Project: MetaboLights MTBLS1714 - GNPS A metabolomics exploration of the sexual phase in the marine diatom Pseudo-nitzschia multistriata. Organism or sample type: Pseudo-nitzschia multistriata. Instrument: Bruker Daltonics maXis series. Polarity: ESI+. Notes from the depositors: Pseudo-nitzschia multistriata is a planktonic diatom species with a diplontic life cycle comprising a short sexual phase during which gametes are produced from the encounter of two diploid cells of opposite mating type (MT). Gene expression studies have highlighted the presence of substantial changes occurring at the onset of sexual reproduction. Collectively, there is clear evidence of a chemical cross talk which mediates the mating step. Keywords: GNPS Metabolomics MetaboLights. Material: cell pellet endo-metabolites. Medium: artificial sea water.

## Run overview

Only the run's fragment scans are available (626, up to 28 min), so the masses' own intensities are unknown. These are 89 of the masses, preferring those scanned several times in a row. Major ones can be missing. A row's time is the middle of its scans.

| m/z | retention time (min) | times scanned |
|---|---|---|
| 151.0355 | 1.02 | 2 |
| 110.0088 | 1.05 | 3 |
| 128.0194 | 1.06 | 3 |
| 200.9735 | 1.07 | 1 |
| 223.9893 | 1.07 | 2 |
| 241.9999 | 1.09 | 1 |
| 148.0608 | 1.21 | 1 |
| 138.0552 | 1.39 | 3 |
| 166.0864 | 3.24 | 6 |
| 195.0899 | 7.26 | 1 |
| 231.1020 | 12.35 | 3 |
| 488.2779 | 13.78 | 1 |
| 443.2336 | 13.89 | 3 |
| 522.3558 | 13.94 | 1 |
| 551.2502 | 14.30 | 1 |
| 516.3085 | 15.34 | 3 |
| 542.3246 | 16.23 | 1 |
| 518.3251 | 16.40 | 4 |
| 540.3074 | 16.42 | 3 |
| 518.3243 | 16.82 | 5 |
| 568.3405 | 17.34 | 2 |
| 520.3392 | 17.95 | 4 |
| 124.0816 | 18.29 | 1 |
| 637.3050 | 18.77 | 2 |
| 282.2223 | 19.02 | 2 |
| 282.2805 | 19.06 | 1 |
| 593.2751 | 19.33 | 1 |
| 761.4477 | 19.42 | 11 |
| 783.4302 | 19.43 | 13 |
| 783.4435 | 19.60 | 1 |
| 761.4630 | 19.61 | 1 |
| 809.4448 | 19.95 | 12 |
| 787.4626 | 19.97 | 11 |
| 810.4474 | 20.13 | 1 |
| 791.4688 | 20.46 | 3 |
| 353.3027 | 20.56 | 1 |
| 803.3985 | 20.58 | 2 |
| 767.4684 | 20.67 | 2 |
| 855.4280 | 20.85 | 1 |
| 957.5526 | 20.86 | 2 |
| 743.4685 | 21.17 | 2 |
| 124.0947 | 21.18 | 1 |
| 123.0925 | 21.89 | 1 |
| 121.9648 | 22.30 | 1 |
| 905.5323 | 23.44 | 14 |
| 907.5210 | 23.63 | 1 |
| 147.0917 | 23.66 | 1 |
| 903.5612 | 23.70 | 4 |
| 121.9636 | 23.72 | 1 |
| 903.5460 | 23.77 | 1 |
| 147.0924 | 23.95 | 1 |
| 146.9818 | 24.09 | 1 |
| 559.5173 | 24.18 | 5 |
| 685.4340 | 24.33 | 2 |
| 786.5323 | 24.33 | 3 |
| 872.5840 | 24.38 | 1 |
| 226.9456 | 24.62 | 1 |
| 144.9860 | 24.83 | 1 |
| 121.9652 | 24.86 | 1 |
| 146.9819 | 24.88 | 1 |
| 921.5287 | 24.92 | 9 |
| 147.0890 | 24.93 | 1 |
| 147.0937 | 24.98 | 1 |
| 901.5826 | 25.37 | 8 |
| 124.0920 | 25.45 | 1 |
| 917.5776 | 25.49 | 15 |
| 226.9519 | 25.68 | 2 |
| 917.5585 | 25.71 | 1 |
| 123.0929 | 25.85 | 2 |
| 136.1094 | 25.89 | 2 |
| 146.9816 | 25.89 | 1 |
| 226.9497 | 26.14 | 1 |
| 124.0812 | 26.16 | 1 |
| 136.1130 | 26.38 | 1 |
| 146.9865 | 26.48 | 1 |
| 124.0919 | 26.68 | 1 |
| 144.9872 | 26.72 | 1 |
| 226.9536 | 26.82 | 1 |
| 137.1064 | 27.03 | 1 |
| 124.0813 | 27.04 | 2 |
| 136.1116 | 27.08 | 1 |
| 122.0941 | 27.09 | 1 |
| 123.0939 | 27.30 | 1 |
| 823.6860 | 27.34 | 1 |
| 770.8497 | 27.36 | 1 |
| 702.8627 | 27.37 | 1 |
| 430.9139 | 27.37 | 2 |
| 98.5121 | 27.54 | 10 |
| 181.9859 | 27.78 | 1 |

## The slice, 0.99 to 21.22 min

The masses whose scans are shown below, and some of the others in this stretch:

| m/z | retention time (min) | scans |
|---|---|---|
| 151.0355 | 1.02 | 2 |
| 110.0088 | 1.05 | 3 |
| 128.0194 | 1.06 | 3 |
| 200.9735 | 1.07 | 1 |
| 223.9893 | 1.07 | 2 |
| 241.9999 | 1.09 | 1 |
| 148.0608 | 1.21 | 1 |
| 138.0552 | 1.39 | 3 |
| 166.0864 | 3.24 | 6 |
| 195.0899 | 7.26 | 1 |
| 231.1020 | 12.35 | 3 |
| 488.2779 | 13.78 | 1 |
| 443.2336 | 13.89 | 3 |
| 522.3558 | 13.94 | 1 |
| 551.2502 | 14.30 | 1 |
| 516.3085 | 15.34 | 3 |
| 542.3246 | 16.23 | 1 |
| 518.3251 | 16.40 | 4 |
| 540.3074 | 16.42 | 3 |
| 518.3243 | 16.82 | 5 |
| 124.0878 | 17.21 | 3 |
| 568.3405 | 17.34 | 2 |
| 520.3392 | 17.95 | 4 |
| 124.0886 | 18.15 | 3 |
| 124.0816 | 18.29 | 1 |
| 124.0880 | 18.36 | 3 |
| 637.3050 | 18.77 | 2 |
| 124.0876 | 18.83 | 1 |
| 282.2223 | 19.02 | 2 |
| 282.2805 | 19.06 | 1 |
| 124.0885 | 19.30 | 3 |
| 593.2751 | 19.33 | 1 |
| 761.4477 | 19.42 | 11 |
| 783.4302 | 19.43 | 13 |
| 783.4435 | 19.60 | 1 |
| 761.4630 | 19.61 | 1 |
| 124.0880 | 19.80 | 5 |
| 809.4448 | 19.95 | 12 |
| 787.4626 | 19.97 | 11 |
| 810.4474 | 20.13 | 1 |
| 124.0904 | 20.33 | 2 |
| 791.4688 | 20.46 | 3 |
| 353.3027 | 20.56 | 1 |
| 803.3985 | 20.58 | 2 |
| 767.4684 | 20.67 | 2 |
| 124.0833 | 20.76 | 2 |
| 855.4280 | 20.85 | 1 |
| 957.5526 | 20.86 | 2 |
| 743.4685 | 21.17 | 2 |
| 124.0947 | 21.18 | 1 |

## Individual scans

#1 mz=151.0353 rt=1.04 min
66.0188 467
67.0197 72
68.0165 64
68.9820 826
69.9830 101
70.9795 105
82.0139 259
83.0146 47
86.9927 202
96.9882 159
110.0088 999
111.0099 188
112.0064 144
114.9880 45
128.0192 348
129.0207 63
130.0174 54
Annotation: Reads as magnesium adduct ion (MgC5H7N2O2+). Estimated probability 0.53.

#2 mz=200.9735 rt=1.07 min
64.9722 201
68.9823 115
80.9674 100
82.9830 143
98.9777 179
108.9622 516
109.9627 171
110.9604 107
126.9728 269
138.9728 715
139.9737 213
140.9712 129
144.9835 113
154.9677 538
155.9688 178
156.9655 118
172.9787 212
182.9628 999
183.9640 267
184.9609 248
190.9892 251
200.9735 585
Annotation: Likely inorganic or metal-containing ion. Estimated probability 0.80.

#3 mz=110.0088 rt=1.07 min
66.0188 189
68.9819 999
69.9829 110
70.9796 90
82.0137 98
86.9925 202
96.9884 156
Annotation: Reads as magnesium adduct ion (MgC3H4NO2+). Estimated probability 0.73.

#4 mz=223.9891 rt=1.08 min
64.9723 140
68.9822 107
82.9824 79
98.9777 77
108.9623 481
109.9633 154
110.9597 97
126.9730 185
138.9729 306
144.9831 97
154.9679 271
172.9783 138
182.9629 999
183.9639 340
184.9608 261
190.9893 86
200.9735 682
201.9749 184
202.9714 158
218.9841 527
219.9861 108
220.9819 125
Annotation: Likely inorganic or metal-containing ion. Estimated probability 0.80.

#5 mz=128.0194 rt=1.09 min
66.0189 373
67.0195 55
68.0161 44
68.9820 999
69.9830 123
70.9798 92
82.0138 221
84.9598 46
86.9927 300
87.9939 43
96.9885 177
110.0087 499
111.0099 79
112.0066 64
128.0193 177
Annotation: Reads as magnesium adduct ion (MgC3H6NO3+). Estimated probability 0.56.

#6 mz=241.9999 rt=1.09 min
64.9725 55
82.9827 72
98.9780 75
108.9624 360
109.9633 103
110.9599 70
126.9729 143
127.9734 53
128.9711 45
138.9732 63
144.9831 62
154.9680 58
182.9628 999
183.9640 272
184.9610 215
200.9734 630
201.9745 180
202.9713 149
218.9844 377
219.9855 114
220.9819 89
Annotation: Likely inorganic or metal-containing ion. Estimated probability 0.80.

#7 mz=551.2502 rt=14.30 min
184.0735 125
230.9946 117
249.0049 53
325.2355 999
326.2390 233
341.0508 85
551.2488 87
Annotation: Tentatively the lipid SQMG 14:0 (C23H44O11S, [M+Na]+). Estimated probability 0.53.
Peak formulas, by exact mass:
- m/z 230.9946 C6H8NaO6S+
- m/z 249.0049 C6H10NaO7S+
- m/z 325.2355 C17H34NaO4+
- m/z 341.0508 C9H18NaO10S+
- m/z 551.2488 C23H44NaO11S+ (precursor)

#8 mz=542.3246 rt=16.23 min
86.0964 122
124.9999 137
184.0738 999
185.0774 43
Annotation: Composition C28H49NO7P+; not identified further. Estimated probability 1.00.
Peak formulas, by exact mass:
- m/z 86.0964 C5H12N+
- m/z 124.9999 C2H6O4P+
- m/z 184.0738 C5H15NO4P+

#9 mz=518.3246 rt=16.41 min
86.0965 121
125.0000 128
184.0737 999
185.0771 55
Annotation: Likely formula C26H48NO7P ([M+H]+, ion C26H49NO7P+). Estimated probability 0.77.
Peak formulas, by exact mass:
- m/z 86.0965 C5H12N+
- m/z 125.0000 C2H6O4P+
- m/z 184.0737 C5H15NO4P+

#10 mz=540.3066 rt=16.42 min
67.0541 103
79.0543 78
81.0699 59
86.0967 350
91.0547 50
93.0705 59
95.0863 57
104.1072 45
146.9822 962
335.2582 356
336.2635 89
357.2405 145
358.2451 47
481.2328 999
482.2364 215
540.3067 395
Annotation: Appears at about the same time as scan 9, and the two masses fit one molecule, C26H48NO7P, as [M+H]+ there and [M+Na]+ here. Tentatively the lipid LPC 18:3 (C26H48NO7P, [M+Na]+). Estimated probability 0.63.
Peak formulas, by exact mass:
- m/z 67.0541 C5H7+
- m/z 79.0543 C6H7+
- m/z 81.0699 C6H9+
- m/z 86.0967 C5H12N+
- m/z 91.0547 C7H7+
- m/z 93.0705 C7H9+
- m/z 95.0863 C7H11+
- m/z 104.1072 C5H14NO+
- m/z 146.9822 C2H5NaO4P+
- m/z 335.2582 C21H35O3+
- m/z 481.2328 C23H39NaO7P+
- m/z 540.3067 C26H48NNaO7P+ (precursor)

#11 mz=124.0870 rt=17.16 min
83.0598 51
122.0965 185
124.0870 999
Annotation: Tentative composition C6H10N3+.

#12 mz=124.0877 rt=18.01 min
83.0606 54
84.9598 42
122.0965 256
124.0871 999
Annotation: Tentative composition C6H10N3+. This scan alone may not settle the call.

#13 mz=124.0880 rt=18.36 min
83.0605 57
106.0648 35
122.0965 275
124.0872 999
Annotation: Likely formula C6H9N3 ([M+H]+, ion C6H10N3+).

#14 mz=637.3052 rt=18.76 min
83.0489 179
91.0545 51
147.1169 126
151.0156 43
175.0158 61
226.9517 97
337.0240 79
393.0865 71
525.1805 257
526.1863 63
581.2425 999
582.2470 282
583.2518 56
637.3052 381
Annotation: Tentative composition C33H51O8P2+. Estimated probability 0.70.
Peak formulas, by exact mass:
- m/z 83.0489 C5H7O+
- m/z 91.0545 C7H7+
- m/z 147.1169 C11H15+
- m/z 151.0156 C4H8O4P+
- m/z 175.0158 C6H8O4P+
- m/z 226.9517 C4H5O7P2+
- m/z 337.0240 C11H15O8P2+
- m/z 393.0865 C15H23O8P2+
- m/z 525.1805 C25H35O8P2+
- m/z 581.2425 C29H43O8P2+
- m/z 637.3052 C33H51O8P2+ (precursor)
Chance of each structure for C33H50O8P2 [M+H]+:
- CC(C)(C)c1ccc(OP2(=O)OCC3(CO2)COP(=O)(Oc2ccc(C(C)(C)C)cc2C(C)(C)C)OC3)c(C(C)(C)C)c1 (48%)
- something else (52%)

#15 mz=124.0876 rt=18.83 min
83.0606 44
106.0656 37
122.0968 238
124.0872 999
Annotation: Likely formula C6H9N3 ([M+H]+, ion C6H10N3+).

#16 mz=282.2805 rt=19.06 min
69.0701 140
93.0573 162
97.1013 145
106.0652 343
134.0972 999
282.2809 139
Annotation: Composition C18H36NO+; not identified further. This scan alone may not settle the call.

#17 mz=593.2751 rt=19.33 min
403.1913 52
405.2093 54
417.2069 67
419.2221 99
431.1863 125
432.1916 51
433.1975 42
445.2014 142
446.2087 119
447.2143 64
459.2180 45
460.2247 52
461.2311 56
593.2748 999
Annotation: Likely formula C35H36N4O5 ([M+H]+, ion C35H37N4O5+). Estimated probability 0.78.
Peak formulas, by exact mass:
- m/z 446.2087 C26H28N3O4+
- m/z 447.2143 C26H29N3O4+•
- m/z 460.2247 C27H30N3O4+
- m/z 593.2748 C35H37N4O5+ (precursor)

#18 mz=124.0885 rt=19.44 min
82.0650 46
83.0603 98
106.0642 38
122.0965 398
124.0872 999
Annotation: Tentative composition C6H10N3+.

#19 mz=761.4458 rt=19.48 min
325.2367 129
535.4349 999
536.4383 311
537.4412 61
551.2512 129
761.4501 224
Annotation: Tentatively the lipid SQDG 28:0 (C37H70O12S, [M+Na]+). This scan alone may not settle the call. Estimated probability 0.64.

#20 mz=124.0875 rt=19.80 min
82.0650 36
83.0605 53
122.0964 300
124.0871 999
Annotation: Tentative composition C6H10N3+.

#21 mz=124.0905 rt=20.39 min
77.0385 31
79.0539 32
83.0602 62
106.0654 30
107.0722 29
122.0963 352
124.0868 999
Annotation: Unknown.

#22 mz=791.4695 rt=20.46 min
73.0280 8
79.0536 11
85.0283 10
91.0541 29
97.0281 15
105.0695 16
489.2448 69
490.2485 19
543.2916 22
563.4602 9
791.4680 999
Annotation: Fragments with one fitting formula: 105.0695 C8H9+, 91.0541 C7H7+, 85.0283 C4H5O2+, 79.0536 C6H7+, 73.0280 C3H5O2+.

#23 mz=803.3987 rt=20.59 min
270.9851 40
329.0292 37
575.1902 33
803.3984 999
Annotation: Tentative composition C44H60NaO12+. This scan alone may not settle the call. Estimated probability 0.81.
Peak formulas, by exact mass:
- m/z 329.0292 C16H9O8+
- m/z 575.1902 C30H32NaO10+
- m/z 803.3984 C44H60NaO12+ (precursor)

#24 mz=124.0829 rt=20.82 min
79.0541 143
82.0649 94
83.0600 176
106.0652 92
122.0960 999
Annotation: Unassigned.

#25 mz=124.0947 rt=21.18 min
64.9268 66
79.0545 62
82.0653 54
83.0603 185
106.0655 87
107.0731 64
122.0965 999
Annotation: No confident match or formula.

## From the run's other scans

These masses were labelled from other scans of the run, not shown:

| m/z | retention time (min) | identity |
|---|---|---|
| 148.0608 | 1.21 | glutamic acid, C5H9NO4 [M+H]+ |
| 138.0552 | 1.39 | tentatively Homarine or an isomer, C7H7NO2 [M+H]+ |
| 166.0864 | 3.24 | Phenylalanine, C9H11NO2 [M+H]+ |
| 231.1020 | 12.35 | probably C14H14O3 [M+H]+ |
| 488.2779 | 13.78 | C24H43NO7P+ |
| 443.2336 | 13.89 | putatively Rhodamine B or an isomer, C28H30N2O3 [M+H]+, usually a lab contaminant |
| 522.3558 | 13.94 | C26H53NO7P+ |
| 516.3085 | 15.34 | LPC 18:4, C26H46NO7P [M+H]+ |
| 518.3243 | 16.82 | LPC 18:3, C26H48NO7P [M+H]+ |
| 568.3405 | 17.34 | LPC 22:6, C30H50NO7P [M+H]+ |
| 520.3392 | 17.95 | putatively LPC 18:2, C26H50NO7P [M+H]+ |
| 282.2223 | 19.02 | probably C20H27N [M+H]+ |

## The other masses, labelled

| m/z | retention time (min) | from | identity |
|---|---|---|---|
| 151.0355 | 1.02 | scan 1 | probably a magnesium adduct ion |
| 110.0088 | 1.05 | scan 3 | probably a magnesium adduct ion |
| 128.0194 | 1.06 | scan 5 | probably a magnesium adduct ion |
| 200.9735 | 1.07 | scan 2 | probably an inorganic or metal-containing ion |
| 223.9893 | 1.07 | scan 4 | probably an inorganic or metal-containing ion |
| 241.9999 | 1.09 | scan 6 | probably an inorganic or metal-containing ion |
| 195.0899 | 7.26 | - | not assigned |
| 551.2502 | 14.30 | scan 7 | tentatively SQMG 14:0, C23H44O11S [M+Na]+ |
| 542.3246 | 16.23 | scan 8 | C28H49NO7P+ |
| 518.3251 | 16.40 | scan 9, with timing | probably [M+H]+ of the molecule that gives 540.3074 (tentatively LPC 18:3) |
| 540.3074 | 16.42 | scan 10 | tentatively LPC 18:3, C26H48NO7P [M+Na]+ |
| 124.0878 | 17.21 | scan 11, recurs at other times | tentatively C6H10N3+ (perhaps background, or a peak's tail) |
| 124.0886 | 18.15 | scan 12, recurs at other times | tentatively C6H10N3+ (perhaps background, or a peak's tail) |
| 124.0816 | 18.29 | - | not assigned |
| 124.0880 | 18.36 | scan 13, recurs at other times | probably C6H9N3 [M+H]+ (perhaps background, or a peak's tail) |
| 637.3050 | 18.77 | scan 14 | tentatively C33H51O8P2+ |
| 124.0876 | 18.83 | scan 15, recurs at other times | probably C6H9N3 [M+H]+ (perhaps background, or a peak's tail) |
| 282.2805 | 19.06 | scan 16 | probably C18H36NO+ |
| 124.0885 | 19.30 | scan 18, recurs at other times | tentatively C6H10N3+ (perhaps background, or a peak's tail) |
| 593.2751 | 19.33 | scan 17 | probably C35H36N4O5 [M+H]+ |
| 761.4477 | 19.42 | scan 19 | tentatively SQDG 28:0, C37H70O12S [M+Na]+ |
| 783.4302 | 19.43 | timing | probably [M+2Na-H]+ of the molecule that gives 761.4477 (tentatively SQDG 28:0) |
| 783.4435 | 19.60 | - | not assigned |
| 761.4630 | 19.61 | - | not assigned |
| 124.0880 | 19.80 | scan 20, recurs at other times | tentatively C6H10N3+ (perhaps background, or a peak's tail) |
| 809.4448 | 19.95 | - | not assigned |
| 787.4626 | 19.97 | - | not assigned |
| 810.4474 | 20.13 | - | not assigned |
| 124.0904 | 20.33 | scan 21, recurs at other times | not assigned (perhaps background, or a peak's tail) |
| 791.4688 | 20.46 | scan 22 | not assigned |
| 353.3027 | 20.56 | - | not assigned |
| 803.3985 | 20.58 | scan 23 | tentatively C44H60NaO12+ |
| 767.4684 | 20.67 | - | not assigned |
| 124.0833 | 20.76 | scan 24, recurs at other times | not assigned (perhaps background, or a peak's tail) |
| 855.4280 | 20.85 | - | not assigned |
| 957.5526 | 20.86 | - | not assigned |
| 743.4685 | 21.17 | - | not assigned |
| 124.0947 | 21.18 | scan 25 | not assigned |

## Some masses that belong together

- At 16.42 min, 2 masses probably come from one molecule, tentatively LPC 18:3 (C26H48NO7P): 540.3074 [M+Na]+ and 518.3251 [M+H]+.
- At 19.42 min, 2 masses probably come from one molecule, tentatively SQDG 28:0 (C37H70O12S): 761.4477 [M+Na]+ and 783.4302 [M+2Na-H]+.